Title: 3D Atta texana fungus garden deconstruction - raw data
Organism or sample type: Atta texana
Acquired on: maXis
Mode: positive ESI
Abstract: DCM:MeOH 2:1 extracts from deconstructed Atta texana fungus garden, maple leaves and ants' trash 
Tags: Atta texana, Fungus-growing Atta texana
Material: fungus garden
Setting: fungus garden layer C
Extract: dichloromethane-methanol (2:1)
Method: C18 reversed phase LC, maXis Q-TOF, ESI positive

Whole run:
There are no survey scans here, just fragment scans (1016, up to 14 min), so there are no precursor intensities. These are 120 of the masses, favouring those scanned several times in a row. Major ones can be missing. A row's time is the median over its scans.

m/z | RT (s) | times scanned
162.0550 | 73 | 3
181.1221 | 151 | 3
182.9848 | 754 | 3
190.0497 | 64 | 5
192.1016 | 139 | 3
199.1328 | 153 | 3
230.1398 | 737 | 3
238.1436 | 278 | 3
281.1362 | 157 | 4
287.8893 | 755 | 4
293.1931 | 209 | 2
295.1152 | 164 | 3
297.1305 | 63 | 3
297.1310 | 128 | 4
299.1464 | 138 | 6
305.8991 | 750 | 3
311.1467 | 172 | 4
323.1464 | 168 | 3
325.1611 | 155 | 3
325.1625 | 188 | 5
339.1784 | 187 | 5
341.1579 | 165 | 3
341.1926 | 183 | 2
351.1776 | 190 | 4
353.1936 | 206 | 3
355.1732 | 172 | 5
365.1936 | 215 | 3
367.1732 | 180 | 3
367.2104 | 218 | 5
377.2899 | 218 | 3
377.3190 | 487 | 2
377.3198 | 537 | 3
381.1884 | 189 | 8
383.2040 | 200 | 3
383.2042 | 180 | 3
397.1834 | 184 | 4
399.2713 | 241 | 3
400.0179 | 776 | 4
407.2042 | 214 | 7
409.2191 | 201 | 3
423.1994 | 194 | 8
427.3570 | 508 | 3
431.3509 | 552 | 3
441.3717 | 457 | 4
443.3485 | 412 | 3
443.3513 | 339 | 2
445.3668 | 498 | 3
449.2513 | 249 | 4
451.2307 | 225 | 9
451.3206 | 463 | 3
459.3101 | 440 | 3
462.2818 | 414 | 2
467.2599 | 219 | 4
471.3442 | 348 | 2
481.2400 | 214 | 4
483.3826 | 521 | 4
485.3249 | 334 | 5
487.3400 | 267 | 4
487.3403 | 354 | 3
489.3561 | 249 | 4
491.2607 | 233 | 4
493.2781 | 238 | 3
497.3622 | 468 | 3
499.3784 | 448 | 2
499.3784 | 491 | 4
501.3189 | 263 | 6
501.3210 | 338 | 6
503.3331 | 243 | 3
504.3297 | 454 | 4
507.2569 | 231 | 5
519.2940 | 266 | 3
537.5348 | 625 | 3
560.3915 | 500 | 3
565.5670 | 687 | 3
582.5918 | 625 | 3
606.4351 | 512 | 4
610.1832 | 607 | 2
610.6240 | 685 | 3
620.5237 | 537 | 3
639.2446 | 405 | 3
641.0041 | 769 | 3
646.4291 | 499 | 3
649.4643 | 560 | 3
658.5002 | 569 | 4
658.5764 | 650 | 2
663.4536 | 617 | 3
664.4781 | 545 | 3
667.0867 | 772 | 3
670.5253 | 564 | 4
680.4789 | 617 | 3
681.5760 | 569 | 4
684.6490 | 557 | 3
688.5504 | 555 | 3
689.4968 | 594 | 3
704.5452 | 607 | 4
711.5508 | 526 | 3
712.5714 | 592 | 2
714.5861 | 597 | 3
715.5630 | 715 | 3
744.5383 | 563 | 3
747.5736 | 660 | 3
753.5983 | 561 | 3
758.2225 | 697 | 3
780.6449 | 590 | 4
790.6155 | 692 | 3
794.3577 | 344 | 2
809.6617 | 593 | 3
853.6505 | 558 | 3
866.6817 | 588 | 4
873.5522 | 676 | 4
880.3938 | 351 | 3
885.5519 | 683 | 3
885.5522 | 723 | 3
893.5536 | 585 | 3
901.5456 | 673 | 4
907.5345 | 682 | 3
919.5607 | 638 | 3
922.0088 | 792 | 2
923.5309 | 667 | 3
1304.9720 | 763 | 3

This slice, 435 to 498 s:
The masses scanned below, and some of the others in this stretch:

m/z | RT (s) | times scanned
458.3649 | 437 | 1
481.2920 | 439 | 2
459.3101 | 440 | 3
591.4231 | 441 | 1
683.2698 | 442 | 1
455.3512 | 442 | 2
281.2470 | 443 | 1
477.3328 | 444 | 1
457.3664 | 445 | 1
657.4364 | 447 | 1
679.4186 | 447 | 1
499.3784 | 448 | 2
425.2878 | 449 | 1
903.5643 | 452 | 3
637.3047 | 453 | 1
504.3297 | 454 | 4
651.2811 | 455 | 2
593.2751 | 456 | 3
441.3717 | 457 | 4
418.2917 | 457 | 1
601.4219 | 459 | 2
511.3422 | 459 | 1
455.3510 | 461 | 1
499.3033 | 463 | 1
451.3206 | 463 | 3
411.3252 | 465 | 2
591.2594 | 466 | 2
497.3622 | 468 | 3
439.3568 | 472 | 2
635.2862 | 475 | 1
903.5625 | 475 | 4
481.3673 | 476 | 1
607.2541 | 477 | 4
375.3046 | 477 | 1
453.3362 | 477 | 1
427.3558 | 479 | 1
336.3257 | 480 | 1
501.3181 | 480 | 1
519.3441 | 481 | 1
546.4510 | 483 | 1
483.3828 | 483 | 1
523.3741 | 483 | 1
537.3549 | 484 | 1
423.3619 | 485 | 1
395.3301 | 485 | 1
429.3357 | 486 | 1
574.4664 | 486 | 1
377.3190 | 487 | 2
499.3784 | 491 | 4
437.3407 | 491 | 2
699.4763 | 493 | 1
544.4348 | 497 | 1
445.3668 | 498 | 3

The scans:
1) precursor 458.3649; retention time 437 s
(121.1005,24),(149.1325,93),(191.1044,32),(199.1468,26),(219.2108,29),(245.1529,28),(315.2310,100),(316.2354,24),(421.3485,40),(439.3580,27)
By mass alone: 149.1325 C11H17+, 121.1005 C9H13+. No confident formula. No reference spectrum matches.

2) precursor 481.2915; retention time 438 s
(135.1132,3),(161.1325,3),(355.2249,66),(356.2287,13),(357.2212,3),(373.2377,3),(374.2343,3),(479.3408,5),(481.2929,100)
Likely formula C28H42O5 ([M+Na]+, ion C28H42NaO5+). Likely class: Prenol lipids. This scan alone may not settle the call.
Peaks: 481.2929 C28H42NaO5+ (precursor); 373.2377 C23H33O4+ loss of C5H9NaO; 357.2212 C26H29O+; 161.1325 C12H17+
Structure candidates for C28H42O5 [M+Na]+, most likely first: Chaxine B, CC(C)C(C)C=CC(C)C1CCC2C(=CC(=O)OC3(C)CCC(O)CC3=O)C(=O)CCC21C: 0.29; CC(C)C(C)C=CC(C)C1CCC2C(=CC(=O)OC3CCC(C)(O)C(=O)C3)C(=O)CCC21C: 0.04; not listed: 0.67

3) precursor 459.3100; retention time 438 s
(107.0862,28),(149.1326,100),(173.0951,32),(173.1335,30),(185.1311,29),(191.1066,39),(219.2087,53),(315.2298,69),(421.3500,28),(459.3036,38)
Elutes with scan 2, and together they fit one molecule, C28H42O5, as [M+Na]+ there and [M+H]+ here. So this ion is probably C28H43O5+.

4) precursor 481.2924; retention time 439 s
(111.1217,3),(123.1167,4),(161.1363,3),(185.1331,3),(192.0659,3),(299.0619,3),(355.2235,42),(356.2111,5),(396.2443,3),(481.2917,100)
Likely formula C28H42O5 ([M+Na]+, ion C28H42NaO5+). This scan alone may not settle the call.
Peaks: 481.2917 C28H42NaO5+ (precursor); 355.2235 C21H32NaO3+ loss of C7H10O2; 185.1331 C14H17+; 123.1167 C9H15+
Structure candidates for C28H42O5 [M+Na]+, most likely first: Chaxine B, CC(C)C(C)C=CC(C)C1CCC2C(=CC(=O)OC3(C)CCC(O)CC3=O)C(=O)CCC21C: 0.30; CC(C)C(C)C=CC(C)C1CCC2C(=CC(=O)OC3CCC(C)(O)C(=O)C3)C(=O)CCC21C: 0.03; not listed: 0.67

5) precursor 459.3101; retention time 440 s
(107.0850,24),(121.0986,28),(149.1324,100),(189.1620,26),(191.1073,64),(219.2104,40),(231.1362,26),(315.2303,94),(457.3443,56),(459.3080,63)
Comes out with scan 2, and together they fit one molecule, C28H42O5, as [M+Na]+ there and [M+H]+ here. That would make the ion C28H43O5+.

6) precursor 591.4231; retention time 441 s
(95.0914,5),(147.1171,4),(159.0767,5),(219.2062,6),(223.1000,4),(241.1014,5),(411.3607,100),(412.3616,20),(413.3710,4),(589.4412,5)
Tentative composition C35H59O7+.
Peaks: 411.3607 C29H47O+ loss of C6H12O6; 241.1014 C19H13+; 147.1171 C11H15+

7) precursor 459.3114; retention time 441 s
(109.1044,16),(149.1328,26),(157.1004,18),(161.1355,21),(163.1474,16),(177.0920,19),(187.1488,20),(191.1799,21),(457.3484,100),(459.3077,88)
Appears at about the same time as scan 2, and the two masses fit one molecule, C28H42O5, as [M+Na]+ there and [M+H]+ here. That would make the ion C28H43O5+.

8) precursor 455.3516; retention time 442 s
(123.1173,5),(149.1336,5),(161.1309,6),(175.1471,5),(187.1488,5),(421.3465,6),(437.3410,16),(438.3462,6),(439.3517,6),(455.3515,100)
Likely formula C30H46O3 ([M+H]+, ion C30H47O3+).

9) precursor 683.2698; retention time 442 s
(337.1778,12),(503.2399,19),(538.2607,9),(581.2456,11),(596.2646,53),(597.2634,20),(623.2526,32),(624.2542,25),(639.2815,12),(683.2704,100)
Tentative composition C37H39N4O9+.
Peaks: 683.2704 C37H39N4O9+ (precursor); 639.2815 C36H39N4O7+ loss of CO2; 624.2542 C35H36N4O7+•; 623.2526 C35H35N4O7+ loss of C2H4O2; 596.2646 C36H38NO7+ loss of CHN3O2; 538.2607 C34H36NO5+ loss of C3H3N3O4

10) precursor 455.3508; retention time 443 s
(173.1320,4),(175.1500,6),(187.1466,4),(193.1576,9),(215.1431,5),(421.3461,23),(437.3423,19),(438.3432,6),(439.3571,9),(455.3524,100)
The ion is C30H47O3+.

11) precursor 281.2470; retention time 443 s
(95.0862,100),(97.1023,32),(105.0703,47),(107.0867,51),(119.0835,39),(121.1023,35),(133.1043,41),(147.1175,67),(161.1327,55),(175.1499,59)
The ion is C18H33O2+. This scan alone may not settle the call.

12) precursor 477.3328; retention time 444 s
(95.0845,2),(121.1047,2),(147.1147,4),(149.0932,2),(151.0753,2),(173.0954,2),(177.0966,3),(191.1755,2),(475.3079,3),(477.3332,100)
Elutes with scan 8, and the two masses fit one molecule, C30H46O3, as [M+H]+ there and [M+Na]+ here. The ion is then C30H46NaO3+.

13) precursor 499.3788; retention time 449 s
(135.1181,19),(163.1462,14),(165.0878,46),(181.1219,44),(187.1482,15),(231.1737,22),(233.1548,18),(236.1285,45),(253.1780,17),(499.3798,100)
Tentative composition C32H51O4+.

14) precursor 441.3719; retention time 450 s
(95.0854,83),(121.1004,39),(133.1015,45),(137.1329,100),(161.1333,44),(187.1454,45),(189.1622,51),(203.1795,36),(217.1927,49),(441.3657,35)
The ion is C30H49O2+. This scan alone may not settle the call.

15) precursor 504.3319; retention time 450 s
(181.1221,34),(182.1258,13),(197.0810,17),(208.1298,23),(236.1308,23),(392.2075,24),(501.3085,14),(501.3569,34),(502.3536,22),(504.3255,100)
No confident formula. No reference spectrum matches.

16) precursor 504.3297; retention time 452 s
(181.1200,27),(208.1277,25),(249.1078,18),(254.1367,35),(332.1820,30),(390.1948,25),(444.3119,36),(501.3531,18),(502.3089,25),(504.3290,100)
Tentative composition C27H47NNaO6+. This scan alone may not settle the call.

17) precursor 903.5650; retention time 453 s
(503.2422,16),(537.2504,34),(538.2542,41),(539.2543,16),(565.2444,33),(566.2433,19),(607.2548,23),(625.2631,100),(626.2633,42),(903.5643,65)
Likely formula C55H74N4O7 ([M+H]+, ion C55H75N4O7+). Likely class: Tetrapyrroles and derivatives. This scan alone may not settle the call.
Peaks: 903.5643 C55H75N4O7+ (precursor); 625.2631 C35H37N4O7+; 607.2548 C35H35N4O6+; 566.2433 C34H34N2O6+•; 565.2444 C33H33N4O5+; 539.2543 C33H35N2O5+; 538.2542 C29H36N3O7+; 537.2504 C32H33N4O4+
Structure candidates for C55H74N4O7 [M+H]+, most likely first: C=Cc1c(C)c2cc3nc(c4c5nc(cc6[nH]c(cc1[nH]2)c(C)c6CC)C(C)=C5C(=O)OC4(O)C(=O)OC)C(CCC(=O)OCC=C(C)CCCC(C)CCCC(C)CCCC(C)C)C3C: 0.38; not listed: 0.62

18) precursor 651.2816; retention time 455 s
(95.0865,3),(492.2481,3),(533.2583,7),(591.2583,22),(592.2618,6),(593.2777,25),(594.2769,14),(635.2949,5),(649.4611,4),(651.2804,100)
Tentative composition C37H39N4O7+. This scan alone may not settle the call.
Peaks: 651.2804 C37H39N4O7+ (precursor); 593.2777 C35H37N4O5+ loss of C2H2O2; 591.2583 C35H35N4O5+ loss of C2H4O2; 533.2583 C35H35NO4+•; 492.2481 C28H34N3O5+ loss of C9H5NO2

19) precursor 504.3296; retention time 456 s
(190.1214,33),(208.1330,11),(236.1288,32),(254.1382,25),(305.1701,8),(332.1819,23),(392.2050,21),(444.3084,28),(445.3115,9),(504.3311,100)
Tentative composition C27H47NNaO6+.
Peaks: 504.3311 C27H47NNaO6+ (precursor); 444.3084 C25H43NNaO4+ loss of C2H4O2; 392.2050 C19H31NNaO6+ loss of C8H16; 332.1819 C17H27NNaO4+ loss of C10H20O2; 254.1382 C13H20NO4+; 236.1288 C13H18NO3+; 208.1330 C12H18NO2+

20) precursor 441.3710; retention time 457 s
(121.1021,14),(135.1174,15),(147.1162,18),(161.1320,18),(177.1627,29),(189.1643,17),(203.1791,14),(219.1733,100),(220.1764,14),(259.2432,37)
Likely formula C30H48O2 ([M+H]+, ion C30H49O2+).
Peaks: 219.1733 C15H23O+; 203.1791 C15H23+; 189.1643 C14H21+; 177.1627 C13H21+; 161.1320 C12H17+; 147.1162 C11H15+; 135.1174 C10H15+; 121.1021 C9H13+

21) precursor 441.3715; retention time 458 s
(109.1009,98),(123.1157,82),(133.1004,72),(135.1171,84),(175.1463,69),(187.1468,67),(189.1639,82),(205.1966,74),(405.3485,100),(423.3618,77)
The ion is C30H49O2+.
Peaks: 423.3618 C30H47O+ loss of H2O; 189.1639 C14H21+; 135.1171 C10H15+; 133.1004 C10H13+; 109.1009 C8H13+

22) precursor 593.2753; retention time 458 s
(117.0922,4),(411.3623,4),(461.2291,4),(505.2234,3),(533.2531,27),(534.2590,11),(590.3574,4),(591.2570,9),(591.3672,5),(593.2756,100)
Tentative composition C35H37N4O5+. This scan alone may not settle the call.

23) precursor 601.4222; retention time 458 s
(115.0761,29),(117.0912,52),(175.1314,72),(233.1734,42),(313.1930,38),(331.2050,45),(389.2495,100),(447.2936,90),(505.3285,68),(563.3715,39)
Tentative composition C40H57O4+. This scan alone may not settle the call.

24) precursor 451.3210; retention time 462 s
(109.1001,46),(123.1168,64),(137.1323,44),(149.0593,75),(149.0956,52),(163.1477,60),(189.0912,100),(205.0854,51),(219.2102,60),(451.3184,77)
Tentative composition C30H43O3+.
Peaks: 451.3184 C30H43O3+ (precursor); 219.2102 C16H27+; 205.0854 C12H13O3+; 189.0912 C12H13O2+; 163.1477 C12H19+; 149.0956 C10H13O+; 149.0593 C9H9O2+; 137.1323 C10H17+; 123.1168 C9H15+

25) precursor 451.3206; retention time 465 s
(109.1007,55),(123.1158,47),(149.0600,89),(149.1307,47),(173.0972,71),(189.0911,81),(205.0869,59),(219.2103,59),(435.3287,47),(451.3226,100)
Tentative composition C30H43O3+.
Peaks: 451.3226 C30H43O3+ (precursor); 219.2103 C16H27+; 189.0911 C12H13O2+; 149.0600 C9H9O2+; 123.1158 C9H15+; 109.1007 C8H13+

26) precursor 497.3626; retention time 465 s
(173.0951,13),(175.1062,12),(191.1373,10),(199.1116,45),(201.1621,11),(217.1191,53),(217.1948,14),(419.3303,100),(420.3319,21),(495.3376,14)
The ion is C32H49O4+. This scan alone may not settle the call.
Peaks: 419.3303 C30H43O+ loss of C2H6O3; 217.1948 C16H25+; 199.1116 C14H15O+; 173.0951 C12H13O+

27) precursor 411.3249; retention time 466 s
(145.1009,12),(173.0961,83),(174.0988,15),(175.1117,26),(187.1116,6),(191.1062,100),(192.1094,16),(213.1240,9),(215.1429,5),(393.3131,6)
The ion is C28H43O2+. Likely class: Steroids and steroid derivatives.
Peaks: 393.3131 C28H41O+ loss of H2O; 215.1429 C15H19O+ loss of C13H24O; 191.1062 C12H15O2+; 187.1116 C13H15O+; 175.1117 C12H15O+; 173.0961 C12H13O+; 145.1009 C11H13+

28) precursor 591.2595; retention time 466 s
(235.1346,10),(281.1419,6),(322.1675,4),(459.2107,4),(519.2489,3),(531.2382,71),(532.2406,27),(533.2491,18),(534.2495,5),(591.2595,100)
Tentative composition C35H35N4O5+. This scan alone may not settle the call.
Peaks: 591.2595 C35H35N4O5+ (precursor); 531.2382 C33H31N4O3+ loss of C2H4O2; 235.1346 C17H17N+•

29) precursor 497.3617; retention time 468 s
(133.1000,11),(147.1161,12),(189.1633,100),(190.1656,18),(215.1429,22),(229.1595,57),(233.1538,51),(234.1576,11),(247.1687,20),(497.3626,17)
The ion is C32H49O4+.
Peaks: 247.1687 C16H23O2+; 233.1538 C15H21O2+; 229.1595 C16H21O+; 215.1429 C15H19O+; 189.1633 C14H21+; 147.1161 C11H15+

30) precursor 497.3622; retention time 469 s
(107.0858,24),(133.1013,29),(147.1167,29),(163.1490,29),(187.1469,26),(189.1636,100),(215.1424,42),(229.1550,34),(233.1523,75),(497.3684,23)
The ion is C32H49O4+.

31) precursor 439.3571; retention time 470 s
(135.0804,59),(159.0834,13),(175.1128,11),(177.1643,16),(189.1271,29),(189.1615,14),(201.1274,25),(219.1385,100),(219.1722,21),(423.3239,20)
Likely formula C30H46O2 ([M+H]+, ion C30H47O2+).
Peaks: 423.3239 C29H43O2+ loss of CH4; 219.1385 C14H19O2+; 201.1274 C14H17O+; 189.1271 C13H17O+; 177.1643 C13H21+; 135.0804 C9H11O+

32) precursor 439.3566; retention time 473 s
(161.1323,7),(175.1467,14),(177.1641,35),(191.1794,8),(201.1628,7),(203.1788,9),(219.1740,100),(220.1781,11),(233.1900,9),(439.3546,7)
Likely formula C30H46O2 ([M+H]+, ion C30H47O2+). Likely class: Prenol lipids.
Peaks: 439.3546 C30H47O2+ (precursor); 233.1900 C16H25O+; 219.1740 C15H23O+; 203.1788 C15H23+; 201.1628 C15H21+; 191.1794 C14H23+; 177.1641 C13H21+; 161.1323 C12H17+

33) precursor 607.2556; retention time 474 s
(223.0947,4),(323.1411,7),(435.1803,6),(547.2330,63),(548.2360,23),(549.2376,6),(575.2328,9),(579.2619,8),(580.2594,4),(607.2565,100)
Tentative composition C35H35N4O6+. This scan alone may not settle the call.
Peaks: 607.2565 C35H35N4O6+ (precursor); 579.2619 C34H35N4O5+ loss of CO; 547.2330 C33H31N4O4+ loss of C2H4O2

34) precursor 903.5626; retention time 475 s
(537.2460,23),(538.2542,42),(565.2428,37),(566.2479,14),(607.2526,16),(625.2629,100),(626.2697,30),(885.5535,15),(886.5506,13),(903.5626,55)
Tentative composition C55H75N4O7+. This scan alone may not settle the call.
Peaks: 903.5626 C55H75N4O7+ (precursor); 885.5535 C55H73N4O6+ loss of H2O; 626.2697 C35H38N4O7+•; 625.2629 C35H37N4O7+; 607.2526 C35H35N4O6+; 565.2428 C33H33N4O5+; 538.2542 C29H36N3O7+; 537.2460 C29H35N3O7+•
Structure candidates for C55H74N4O7 [M+H]+, most likely first: C=Cc1c(C)c2cc3nc(c4c5nc(cc6[nH]c(cc1[nH]2)c(C)c6CC)C(C)=C5C(=O)OC4(O)C(=O)OC)C(CCC(=O)OCC=C(C)CCCC(C)CCCC(C)CCCC(C)C)C3C: 0.10; C=Cc1c(C)c2cc3nc(c4c5nc(cc6[nH]c(cc1[nH]2)c(C)c6CC)C(C)=C5C1(O)OOC41C(=O)OC)C(CCC(=O)OCC=C(C)CCCC(C)CCCC(C)CCCC(C)C)C3C: 0.05; not listed: 0.85

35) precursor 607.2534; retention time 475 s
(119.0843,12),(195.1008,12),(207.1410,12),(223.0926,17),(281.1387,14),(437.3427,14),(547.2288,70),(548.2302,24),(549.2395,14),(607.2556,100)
Tentative composition C35H35N4O6+. This scan alone may not settle the call.

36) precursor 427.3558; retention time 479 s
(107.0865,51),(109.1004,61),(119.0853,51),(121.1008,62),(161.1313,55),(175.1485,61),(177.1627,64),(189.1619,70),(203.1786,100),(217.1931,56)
The ion is C29H47O2+.
Peaks: 203.1786 C15H23+; 177.1627 C13H21+; 175.1485 C13H19+; 121.1008 C9H13+; 119.0853 C9H11+; 109.1004 C8H13+

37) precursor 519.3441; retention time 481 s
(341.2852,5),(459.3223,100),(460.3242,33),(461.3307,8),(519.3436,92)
The ion is C32H48NaO4+. Another ion of the same compound would help confirm this.
Peaks: 519.3436 C32H48NaO4+ (precursor); 459.3223 C30H44NaO2+ loss of C2H4O2; 341.2852 C24H37O+ loss of C8H11NaO3

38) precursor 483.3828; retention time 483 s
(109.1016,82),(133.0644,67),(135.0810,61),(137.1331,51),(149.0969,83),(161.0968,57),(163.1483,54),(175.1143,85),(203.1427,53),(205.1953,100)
Likely formula C32H50O3 ([M+H]+, ion C32H51O3+). Likely class: Prenol lipids.
Peaks: 205.1953 C15H25+; 203.1427 C14H19O+; 163.1483 C12H19+; 161.0968 C11H13O+; 149.0969 C10H13O+; 137.1331 C10H17+; 135.0810 C9H11O+; 133.0644 C9H9O+; 109.1016 C8H13+

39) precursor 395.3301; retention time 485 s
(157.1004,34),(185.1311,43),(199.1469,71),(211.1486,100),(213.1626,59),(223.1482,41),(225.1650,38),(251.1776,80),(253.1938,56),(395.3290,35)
The ion is C28H43O+. Likely class: Steroids and steroid derivatives.
Peaks: 395.3290 C28H43O+ (precursor); 253.1938 C19H25+ loss of C9H18O; 223.1482 C17H19+ loss of C11H24O; 213.1626 C16H21+ loss of C12H22O; 211.1486 C16H19+ loss of C12H24O; 199.1469 C15H19+ loss of C13H24O; 157.1004 C12H13+
Structure candidates, most likely first: Cerevisterol, CC(C)C(C)C=CC(C)C1CCC2C3=CC(O)C4(O)CC(O)CCC4(C)C3CCC21C as [M+H-2H2O]+: 0.17; ergosta-5,7,22,24(28)-tetraen-3beta-ol, C=C(C=CC(C)C1CCC2C3=CC=C4CC(O)CCC4(C)C3CCC21C)C(C)C as [M+H]+: 0.14; 2beta,3beta,12alpha-trihydroxyergosta-7,22-diene, CC(C)C(C)C=CC(C)C1CCC2C3=CCC4CC(O)C(O)CC4(C)C3CC(O)C21C as [M+H-2H2O]+: 0.06; not listed: 0.63

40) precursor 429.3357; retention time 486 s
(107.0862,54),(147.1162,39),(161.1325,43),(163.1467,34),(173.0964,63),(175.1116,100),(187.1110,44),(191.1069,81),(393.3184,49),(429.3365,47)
Likely formula C28H44O3 ([M+H]+, ion C28H45O3+). Likely class: Steroids and steroid derivatives.
Peaks: 429.3365 C28H45O3+ (precursor); 191.1069 C12H15O2+; 187.1110 C13H15O+; 175.1116 C12H15O+; 173.0964 C12H13O+; 161.1325 C12H17+; 147.1162 C11H15+; 107.0862 C8H11+
Structure candidates for C28H44O3 [M+H]+, most likely first: Ergosterol peroxide, CC(C)C(C)C=CC(C)C1CCC2C1(C)CCC1C23C=CC2(CC(O)CCC12C)OO3: 0.31; CC(C)CC=CC(C)C1CCC2C1(C)CCC1C23C=CC2(CC(C)(O)CCC12C)OO3: 0.09; CC(C)C(C)C=CC(C)C1CCC2(C)C1CCC1C3(C)CCC(O)CC34C=CC12OO4: 0.04; not listed: 0.56

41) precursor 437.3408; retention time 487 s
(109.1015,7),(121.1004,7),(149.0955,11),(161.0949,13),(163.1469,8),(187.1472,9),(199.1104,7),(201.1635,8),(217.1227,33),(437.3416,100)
The ion is C30H45O2+.
Peaks: 437.3416 C30H45O2+ (precursor); 217.1227 C14H17O2+; 201.1635 C15H21+; 187.1472 C14H19+; 149.0955 C10H13O+; 121.1004 C9H13+; 109.1015 C8H13+

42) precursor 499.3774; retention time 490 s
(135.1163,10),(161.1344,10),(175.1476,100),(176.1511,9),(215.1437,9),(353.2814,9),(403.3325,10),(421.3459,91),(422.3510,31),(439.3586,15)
The ion is C32H51O4+.
Peaks: 439.3586 C30H47O2+ loss of C2H4O2; 421.3459 C30H45O+ loss of C2H6O3; 215.1437 C15H19O+; 175.1476 C13H19+; 135.1163 C10H15+

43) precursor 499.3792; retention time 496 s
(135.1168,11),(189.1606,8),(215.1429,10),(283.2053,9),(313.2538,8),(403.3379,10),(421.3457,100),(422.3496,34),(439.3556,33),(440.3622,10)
The ion is C32H51O4+.
Peaks: 440.3622 C30H48O2+•; 439.3556 C30H47O2+ loss of C2H4O2; 421.3457 C30H45O+ loss of C2H6O3; 313.2538 C22H33O+ loss of C10H18O3; 283.2053 C20H27O+; 215.1429 C15H19O+; 135.1168 C10H15+

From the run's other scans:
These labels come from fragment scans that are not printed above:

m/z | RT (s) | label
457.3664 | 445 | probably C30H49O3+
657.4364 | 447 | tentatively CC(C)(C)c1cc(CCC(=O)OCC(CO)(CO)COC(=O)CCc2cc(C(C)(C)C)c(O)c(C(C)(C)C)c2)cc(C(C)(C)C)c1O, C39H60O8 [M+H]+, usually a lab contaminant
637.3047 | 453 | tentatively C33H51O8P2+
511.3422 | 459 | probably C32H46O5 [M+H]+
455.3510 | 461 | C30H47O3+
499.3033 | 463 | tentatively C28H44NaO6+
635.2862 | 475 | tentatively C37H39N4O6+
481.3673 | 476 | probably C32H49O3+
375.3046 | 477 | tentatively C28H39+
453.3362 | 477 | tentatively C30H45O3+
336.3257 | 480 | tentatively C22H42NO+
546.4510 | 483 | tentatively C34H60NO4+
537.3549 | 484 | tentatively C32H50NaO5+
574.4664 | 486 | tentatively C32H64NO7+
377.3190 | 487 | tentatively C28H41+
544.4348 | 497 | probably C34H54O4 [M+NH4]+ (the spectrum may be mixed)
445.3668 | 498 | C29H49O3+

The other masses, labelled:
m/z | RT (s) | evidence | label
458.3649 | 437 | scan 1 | unknown
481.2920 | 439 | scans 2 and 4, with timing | probably [M+Na]+ of the molecule that gives 459.3101 (C28H42O5)
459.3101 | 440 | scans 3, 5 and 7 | probably C28H42O5 [M+H]+
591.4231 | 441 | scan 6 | tentatively C35H59O7+
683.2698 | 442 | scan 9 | tentatively C37H39N4O9+
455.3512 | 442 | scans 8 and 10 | probably C30H46O3 [M+H]+
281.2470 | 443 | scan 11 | probably C18H33O2+
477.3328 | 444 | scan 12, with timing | probably [M+Na]+ of the molecule that gives 455.3512 (C30H46O3)
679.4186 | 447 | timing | probably [M+Na]+ of the molecule that gives 657.4364 (C39H60O8), usually a lab contaminant
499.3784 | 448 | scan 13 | tentatively C32H51O4+
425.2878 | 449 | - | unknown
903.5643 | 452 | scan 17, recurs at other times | probably C55H74N4O7 [M+H]+ (perhaps background, or a peak's tail)
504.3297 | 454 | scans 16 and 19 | tentatively C27H47NNaO6+
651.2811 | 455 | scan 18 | tentatively C37H39N4O7+
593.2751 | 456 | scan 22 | tentatively C35H37N4O5+
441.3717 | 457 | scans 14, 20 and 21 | probably C30H48O2 [M+H]+
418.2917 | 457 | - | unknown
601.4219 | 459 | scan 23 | tentatively C40H57O4+
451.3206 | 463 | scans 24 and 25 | tentatively C30H43O3+
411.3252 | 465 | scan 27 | C28H43O2+
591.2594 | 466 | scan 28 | tentatively C35H35N4O5+
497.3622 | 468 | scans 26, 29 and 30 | probably C32H49O4+
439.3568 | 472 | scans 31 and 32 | probably C30H46O2 [M+H]+
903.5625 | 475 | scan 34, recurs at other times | tentatively C55H75N4O7+ (perhaps background, or a peak's tail)
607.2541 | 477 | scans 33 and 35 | tentatively C35H35N4O6+
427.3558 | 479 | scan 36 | C29H47O2+
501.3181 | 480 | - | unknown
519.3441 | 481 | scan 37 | probably C32H48NaO4+
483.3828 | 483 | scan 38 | probably C32H50O3 [M+H]+
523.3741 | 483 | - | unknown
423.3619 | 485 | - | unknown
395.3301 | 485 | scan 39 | C28H43O+
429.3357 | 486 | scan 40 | probably C28H44O3 [M+H]+
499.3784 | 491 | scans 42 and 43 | C32H51O4+
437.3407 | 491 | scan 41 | C30H45O2+
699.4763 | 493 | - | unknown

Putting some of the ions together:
- At 440 s, 2 masses probably come from one molecule, C28H42O5: 459.3101 [M+H]+ and 481.2920 [M+Na]+.
- At 442 s, 2 masses probably come from one molecule, C30H46O3: 455.3512 [M+H]+ and 477.3328 [M+Na]+.
- At 447 s, 2 masses probably come from one molecule, tentatively CC(C)(C)c1cc(CCC(=O)OCC(CO)(CO)COC(=O)CCc2cc(C(C)(C)C)c(O)c(C(C)(C)C)c2)cc(C(C)(C)C)c1O (C39H60O8), usually a lab contaminant: 657.4364 [M+H]+ and 679.4186 [M+Na]+.